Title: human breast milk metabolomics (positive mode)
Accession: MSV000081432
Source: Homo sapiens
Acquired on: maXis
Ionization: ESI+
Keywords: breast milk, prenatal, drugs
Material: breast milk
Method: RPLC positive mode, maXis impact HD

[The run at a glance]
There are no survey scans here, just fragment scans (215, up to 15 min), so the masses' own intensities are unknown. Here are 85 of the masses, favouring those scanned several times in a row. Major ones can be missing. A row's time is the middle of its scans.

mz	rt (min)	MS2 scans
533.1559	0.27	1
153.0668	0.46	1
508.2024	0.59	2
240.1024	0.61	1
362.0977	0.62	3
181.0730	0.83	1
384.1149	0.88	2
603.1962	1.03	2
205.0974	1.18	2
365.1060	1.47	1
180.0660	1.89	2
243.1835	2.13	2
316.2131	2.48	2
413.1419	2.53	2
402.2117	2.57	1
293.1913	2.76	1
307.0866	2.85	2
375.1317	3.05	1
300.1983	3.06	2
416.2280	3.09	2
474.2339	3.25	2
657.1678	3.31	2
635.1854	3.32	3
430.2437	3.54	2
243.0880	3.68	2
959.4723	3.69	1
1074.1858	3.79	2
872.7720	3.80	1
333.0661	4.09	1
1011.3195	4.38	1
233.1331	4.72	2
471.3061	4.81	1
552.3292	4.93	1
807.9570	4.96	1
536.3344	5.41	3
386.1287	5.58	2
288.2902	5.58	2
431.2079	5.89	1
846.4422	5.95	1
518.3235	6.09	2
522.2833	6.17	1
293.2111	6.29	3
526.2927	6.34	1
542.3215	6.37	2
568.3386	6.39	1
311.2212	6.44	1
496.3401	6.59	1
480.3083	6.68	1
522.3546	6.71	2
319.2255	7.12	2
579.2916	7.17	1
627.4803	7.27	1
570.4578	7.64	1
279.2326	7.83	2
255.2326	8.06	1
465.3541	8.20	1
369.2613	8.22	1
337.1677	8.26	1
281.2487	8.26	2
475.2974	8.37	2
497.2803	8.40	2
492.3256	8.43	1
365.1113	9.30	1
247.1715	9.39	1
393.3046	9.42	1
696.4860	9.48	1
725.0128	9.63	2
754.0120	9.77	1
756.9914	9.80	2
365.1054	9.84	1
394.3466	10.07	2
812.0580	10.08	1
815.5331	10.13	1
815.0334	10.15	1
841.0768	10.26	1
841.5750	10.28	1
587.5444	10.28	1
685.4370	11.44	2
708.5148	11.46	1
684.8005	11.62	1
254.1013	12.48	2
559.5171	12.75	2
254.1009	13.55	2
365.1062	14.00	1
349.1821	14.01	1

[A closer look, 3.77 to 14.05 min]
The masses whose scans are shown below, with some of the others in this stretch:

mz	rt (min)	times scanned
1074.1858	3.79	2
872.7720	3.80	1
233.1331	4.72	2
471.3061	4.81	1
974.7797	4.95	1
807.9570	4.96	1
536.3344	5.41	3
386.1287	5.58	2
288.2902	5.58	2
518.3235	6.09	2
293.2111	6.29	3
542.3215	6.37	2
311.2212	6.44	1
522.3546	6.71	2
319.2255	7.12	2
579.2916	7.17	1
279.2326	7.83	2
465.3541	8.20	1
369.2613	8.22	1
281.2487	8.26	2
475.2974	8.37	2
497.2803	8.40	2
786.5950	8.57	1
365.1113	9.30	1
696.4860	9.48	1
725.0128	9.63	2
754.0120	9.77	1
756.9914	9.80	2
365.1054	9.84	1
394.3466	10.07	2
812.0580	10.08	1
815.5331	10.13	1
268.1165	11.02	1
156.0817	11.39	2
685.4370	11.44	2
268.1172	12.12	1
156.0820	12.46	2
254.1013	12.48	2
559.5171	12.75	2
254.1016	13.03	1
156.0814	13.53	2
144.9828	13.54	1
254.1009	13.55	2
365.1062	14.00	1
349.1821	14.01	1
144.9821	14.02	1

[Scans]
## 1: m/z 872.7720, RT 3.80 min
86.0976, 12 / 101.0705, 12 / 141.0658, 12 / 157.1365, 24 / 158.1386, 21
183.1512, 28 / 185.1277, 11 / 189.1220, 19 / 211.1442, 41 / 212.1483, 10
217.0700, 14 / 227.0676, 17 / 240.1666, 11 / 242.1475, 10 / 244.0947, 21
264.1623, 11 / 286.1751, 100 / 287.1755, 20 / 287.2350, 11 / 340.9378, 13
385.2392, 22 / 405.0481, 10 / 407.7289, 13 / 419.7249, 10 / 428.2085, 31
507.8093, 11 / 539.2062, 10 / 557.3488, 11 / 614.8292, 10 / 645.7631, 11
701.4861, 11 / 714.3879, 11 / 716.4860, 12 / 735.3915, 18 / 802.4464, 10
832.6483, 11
Tentative composition C55H102NO6+. Much of the strong signal is not assigned to this ion.

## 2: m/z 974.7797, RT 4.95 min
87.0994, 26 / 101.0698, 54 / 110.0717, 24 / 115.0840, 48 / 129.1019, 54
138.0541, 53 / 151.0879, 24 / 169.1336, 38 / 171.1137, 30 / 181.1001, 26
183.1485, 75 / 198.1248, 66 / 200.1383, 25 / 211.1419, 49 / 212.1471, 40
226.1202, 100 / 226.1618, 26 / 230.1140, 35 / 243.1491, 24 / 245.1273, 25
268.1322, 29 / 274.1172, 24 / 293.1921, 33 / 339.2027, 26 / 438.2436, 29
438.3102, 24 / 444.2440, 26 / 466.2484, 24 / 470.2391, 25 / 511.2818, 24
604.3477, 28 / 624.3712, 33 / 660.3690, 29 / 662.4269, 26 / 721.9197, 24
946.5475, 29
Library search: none. No confident formula. Small ions: 101.0698 C4H9N2O+.

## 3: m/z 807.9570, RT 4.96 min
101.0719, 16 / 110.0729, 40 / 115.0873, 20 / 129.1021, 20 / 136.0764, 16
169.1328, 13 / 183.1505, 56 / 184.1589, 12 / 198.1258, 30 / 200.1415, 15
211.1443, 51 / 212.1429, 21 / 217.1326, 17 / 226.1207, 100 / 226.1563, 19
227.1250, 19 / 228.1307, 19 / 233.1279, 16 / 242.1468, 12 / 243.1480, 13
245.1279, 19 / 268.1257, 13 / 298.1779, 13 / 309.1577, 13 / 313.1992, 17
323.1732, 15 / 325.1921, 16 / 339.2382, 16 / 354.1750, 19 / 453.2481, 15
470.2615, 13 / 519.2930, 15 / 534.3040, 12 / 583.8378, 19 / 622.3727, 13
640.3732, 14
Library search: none. No confident formula. Small ions: 115.0873 C5H11N2O+, 101.0719 C4H9N2O+.

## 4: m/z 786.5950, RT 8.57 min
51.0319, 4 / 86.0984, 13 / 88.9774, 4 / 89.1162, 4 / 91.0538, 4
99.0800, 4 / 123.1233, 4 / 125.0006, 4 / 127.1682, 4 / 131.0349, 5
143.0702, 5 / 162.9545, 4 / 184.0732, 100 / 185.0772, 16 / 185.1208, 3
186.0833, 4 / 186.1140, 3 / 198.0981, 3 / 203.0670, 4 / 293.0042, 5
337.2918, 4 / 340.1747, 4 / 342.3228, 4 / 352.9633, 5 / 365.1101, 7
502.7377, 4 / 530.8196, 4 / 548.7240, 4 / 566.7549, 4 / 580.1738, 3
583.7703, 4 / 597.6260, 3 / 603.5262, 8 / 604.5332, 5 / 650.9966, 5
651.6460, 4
Tentative composition C44H85NO8P+.
Peak assignments: 91.0538 C7H7+; 99.0800 C6H11O+; 125.0006 C2H6O4P+; 131.0349 C5H7O4+; 143.0702 C7H11O3+; 184.0732 C5H15NO4P+; 203.0670 C5H16O6P+; 337.2918 C25H37+; 604.5332 C38H70NO4+ loss of C6H15O4P

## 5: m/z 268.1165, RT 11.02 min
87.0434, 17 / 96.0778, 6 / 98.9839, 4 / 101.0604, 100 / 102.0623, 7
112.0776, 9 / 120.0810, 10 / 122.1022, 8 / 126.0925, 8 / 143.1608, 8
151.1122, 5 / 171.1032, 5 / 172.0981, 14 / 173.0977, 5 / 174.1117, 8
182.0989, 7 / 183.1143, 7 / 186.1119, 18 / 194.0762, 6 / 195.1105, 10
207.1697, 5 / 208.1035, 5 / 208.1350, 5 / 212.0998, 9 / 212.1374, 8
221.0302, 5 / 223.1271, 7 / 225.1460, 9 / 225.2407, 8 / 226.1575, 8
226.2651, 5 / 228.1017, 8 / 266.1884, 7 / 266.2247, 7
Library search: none. Tentative formulas, best first: C13H18NO5+ 0.20. Small ions: 112.0776 C6H10NO+, 87.0434 C4H7O2+.

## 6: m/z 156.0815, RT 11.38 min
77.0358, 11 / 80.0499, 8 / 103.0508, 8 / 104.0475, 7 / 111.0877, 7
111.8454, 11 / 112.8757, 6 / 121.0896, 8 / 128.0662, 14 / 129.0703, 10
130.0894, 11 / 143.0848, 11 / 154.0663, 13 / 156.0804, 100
Ion C11H10N+, likely [M+H]+ of C11H9N; structure open.

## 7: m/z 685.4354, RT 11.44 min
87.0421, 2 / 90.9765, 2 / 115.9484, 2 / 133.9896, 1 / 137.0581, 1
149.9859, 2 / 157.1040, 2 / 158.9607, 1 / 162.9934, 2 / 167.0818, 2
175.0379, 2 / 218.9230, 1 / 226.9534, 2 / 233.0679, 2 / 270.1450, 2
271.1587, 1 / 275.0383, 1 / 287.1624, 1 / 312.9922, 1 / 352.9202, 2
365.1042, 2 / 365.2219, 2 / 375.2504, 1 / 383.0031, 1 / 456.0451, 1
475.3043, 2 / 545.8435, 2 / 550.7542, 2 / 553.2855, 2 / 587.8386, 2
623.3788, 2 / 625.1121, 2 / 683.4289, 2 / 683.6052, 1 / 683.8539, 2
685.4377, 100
Ion formula C42H63NaO4P+; adduct and structure open. Another ion of the same compound would help confirm this.

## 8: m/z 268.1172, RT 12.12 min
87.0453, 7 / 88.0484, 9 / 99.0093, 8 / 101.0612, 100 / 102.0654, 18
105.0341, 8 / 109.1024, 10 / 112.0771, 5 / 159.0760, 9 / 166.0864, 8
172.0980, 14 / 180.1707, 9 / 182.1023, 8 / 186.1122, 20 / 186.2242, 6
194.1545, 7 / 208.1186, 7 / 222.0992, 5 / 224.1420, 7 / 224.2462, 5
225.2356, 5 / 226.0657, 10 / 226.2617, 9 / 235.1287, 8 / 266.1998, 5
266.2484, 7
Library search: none. Tentative formulas, best first: C13H18NO5+ 0.57. Assuming C13H18NO5+: peaks explained: 186.1122 C9H16NO3+, 172.0980 C8H14NO3+, 166.0864 C9H12NO2+, 112.0771 C6H10NO+, 109.1024 C8H13+, 105.0341 C7H5O+, 101.0612 C5H9O2+, 99.0093 C4H3O3+, 87.0453 C4H7O2+.

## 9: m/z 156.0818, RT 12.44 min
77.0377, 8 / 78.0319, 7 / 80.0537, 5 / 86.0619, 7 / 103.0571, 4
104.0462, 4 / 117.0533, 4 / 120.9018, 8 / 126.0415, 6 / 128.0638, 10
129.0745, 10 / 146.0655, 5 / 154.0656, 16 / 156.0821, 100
Tentative composition C11H10N+.

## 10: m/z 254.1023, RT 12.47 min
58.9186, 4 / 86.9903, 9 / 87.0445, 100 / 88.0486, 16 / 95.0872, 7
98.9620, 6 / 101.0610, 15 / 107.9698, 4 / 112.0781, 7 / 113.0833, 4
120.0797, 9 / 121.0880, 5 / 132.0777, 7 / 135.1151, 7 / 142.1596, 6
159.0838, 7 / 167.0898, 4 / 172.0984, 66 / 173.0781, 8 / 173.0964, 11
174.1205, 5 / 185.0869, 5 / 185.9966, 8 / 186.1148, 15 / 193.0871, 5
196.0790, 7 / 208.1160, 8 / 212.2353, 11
Tentatively 2-[acetyl(2-acetyloxyethyl)amino]ethyl acetate, CC(=O)OCCN(CCOC(C)=O)C(C)=O (C10H17NO5, [M+Na]+). This scan alone may not settle the call.
Peak assignments: 87.0445 C4H7O2+ loss of C6H10NNaO3; 95.0872 C7H11+ loss of C3H6NNaO5; 101.0610 C5H9O2+ loss of C5H8NNaO3; 132.0777 C7H11NNa+ loss of C3H6O5; 172.0984 C8H14NO3+ loss of C2H3NaO2; 173.0781 C6H14NaO4+ loss of C4H3NO; 186.1148 C9H16NO3+ loss of CHNaO2
Possible structures for C10H17NO5 [M+Na]+ (probability): 57% 2-[acetyl(2-acetyloxyethyl)amino]ethyl acetate, CC(=O)OCCN(CCOC(C)=O)C(C)=O; 43% something else

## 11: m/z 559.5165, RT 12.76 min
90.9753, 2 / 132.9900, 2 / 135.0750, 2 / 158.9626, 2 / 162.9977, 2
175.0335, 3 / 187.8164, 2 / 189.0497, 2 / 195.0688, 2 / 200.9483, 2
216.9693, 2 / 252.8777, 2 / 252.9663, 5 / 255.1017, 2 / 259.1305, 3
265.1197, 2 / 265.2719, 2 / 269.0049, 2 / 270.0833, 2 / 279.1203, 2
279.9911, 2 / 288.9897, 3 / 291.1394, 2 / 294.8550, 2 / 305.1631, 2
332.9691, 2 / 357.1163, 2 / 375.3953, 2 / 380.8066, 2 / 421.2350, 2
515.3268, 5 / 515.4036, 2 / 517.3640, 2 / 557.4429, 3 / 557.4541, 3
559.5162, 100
Tentative composition C34H68N2NaO2+. Another ion of the same compound would help confirm this.

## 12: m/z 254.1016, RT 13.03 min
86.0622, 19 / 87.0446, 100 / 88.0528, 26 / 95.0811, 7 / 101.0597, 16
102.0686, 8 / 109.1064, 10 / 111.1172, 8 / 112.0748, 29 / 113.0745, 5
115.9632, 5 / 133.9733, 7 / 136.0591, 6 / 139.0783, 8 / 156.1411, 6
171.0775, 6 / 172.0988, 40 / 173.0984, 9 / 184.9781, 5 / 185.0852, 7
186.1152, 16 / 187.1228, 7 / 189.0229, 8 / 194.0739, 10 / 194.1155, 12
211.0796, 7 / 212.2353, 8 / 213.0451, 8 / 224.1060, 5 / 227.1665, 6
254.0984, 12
Ion C10H17NNaO5+, likely [M+Na]+ of C10H17NO5; structure open. Likely class: Carboxylic acids and derivatives. This scan alone may not settle the call.
Peak assignments: 87.0446 C4H7O2+ loss of C6H10NNaO3; 101.0597 C5H9O2+ loss of C5H8NNaO3; 111.1172 C8H15+ loss of C2H2NNaO5; 172.0988 C8H14NO3+ loss of C2H3NaO2; 254.0984 C10H17NNaO5+ (precursor)
Possible structures for C10H17NO5 [M+Na]+ (probability): 37% 2-[acetyl(2-acetyloxyethyl)amino]ethyl acetate, CC(=O)OCCN(CCOC(C)=O)C(C)=O; 63% something else

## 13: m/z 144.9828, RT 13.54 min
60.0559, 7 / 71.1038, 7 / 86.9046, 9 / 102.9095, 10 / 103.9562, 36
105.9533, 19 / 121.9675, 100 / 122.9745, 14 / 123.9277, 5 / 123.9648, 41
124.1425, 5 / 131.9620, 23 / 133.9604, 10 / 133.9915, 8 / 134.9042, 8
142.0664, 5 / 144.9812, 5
Reads as inorganic or metal-containing ion.

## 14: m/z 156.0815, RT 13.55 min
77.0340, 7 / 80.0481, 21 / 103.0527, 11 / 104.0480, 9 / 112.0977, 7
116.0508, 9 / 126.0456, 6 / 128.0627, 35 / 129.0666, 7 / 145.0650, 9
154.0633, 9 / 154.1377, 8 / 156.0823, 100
Ion C11H10N+, likely [M+H]+ of C11H9N; structure open. This scan alone may not settle the call.
Peak assignments: 80.0481 C5H6N+ loss of C6H4; 116.0508 C8H6N+ loss of C3H4; 156.0823 C11H10N+ (precursor)
Possible structures for C11H9N [M+H]+ (probability): 31% 4-phenylpyridine, c1ccc(-c2ccncc2)cc1; 4% 2-methyl-3H-indene-1-carbonitrile, CC1=C(C#N)c2ccccc2C1; 65% something else

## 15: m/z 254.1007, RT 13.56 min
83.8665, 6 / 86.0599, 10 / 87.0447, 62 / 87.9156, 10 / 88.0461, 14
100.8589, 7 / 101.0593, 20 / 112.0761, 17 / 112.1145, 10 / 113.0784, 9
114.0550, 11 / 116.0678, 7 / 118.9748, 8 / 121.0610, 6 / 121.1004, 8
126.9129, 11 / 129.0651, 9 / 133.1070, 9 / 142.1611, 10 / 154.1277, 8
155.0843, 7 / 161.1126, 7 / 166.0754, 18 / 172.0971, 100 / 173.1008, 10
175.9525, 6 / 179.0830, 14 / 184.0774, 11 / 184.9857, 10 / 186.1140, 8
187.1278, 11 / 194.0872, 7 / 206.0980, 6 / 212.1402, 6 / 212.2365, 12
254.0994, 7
Tentative composition C10H17NNaO5+. Likely class: Carboxylic acids and derivatives. This scan alone may not settle the call.
Peak assignments: 86.0599 C4H8NO+ loss of C6H9NaO4; 87.0447 C4H7O2+ loss of C6H10NNaO3; 101.0593 C5H9O2+ loss of C5H8NNaO3; 112.0761 C6H10NO+ loss of C4H7NaO4; 114.0550 C5H8NO2+ loss of C5H9NaO3; 121.0610 C6H10NaO+ loss of C4H7NO4; 172.0971 C8H14NO3+ loss of C2H3NaO2; 186.1140 C9H16NO3+ loss of CHNaO2; 254.0994 C10H17NNaO5+ (precursor)

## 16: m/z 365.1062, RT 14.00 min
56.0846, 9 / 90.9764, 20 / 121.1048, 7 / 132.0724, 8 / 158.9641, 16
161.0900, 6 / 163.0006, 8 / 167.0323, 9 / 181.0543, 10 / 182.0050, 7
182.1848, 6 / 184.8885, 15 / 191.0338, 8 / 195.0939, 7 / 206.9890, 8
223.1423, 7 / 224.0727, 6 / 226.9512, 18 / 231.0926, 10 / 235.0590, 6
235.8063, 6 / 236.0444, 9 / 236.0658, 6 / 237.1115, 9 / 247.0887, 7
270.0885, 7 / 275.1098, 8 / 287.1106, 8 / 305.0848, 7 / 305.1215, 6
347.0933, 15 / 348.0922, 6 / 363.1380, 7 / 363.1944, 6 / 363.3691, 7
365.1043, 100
Tentative composition C12H22NaO11+. This scan alone may not settle the call.

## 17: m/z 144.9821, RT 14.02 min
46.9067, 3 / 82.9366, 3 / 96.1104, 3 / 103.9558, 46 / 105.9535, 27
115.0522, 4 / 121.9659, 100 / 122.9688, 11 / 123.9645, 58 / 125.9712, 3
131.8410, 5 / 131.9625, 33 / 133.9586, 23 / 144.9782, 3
Reads as inorganic or metal-containing ion.

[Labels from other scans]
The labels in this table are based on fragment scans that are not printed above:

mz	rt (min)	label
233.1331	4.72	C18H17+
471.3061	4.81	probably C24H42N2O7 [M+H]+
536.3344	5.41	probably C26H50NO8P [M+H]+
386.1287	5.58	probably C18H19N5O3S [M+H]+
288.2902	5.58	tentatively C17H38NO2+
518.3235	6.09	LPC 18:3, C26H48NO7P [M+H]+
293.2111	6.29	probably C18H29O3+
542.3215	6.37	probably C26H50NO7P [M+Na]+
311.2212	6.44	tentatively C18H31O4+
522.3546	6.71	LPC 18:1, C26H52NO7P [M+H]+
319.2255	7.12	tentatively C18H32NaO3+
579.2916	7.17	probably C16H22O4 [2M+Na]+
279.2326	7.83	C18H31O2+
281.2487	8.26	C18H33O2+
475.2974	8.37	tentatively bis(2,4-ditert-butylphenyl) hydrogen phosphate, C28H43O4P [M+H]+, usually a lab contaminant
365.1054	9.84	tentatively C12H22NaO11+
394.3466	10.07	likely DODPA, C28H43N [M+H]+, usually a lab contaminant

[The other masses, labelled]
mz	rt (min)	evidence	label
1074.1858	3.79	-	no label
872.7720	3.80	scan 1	tentatively C55H102NO6+ (the spectrum may be mixed)
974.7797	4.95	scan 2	no label
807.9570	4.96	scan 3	no label
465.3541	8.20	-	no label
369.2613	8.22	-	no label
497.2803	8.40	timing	probably [M+Na]+ of the molecule that gives 475.2974 (C28H43O4P), usually a lab contaminant
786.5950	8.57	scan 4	tentatively C44H85NO8P+
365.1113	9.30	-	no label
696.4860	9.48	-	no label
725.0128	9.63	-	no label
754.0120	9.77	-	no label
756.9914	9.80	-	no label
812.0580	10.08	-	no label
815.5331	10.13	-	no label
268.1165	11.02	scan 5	no label
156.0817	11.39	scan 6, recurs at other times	probably C11H9N [M+H]+ (perhaps background, or a peak's tail)
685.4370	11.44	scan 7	probably C42H63NaO4P+
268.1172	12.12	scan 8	no label
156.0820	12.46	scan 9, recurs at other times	tentatively C11H10N+ (perhaps background, or a peak's tail)
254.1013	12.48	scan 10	tentatively 2-[acetyl(2-acetyloxyethyl)amino]ethyl acetate, C10H17NO5 [M+Na]+, usually a lab contaminant
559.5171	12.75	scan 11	tentatively C34H68N2NaO2+
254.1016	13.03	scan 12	probably C10H17NO5 [M+Na]+
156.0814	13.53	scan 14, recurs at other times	probably C11H9N [M+H]+ (perhaps background, or a peak's tail)
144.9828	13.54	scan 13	probably an inorganic or metal-containing ion
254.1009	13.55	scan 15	tentatively C10H17NNaO5+
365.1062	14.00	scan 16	tentatively C12H22NaO11+
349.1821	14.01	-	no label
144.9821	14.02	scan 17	probably an inorganic or metal-containing ion

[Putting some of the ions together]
- At 8.37 min, 2 masses probably come from one molecule, tentatively bis(2,4-ditert-butylphenyl) hydrogen phosphate (C28H43O4P), usually a lab contaminant: 475.2974 [M+H]+ and 497.2803 [M+Na]+.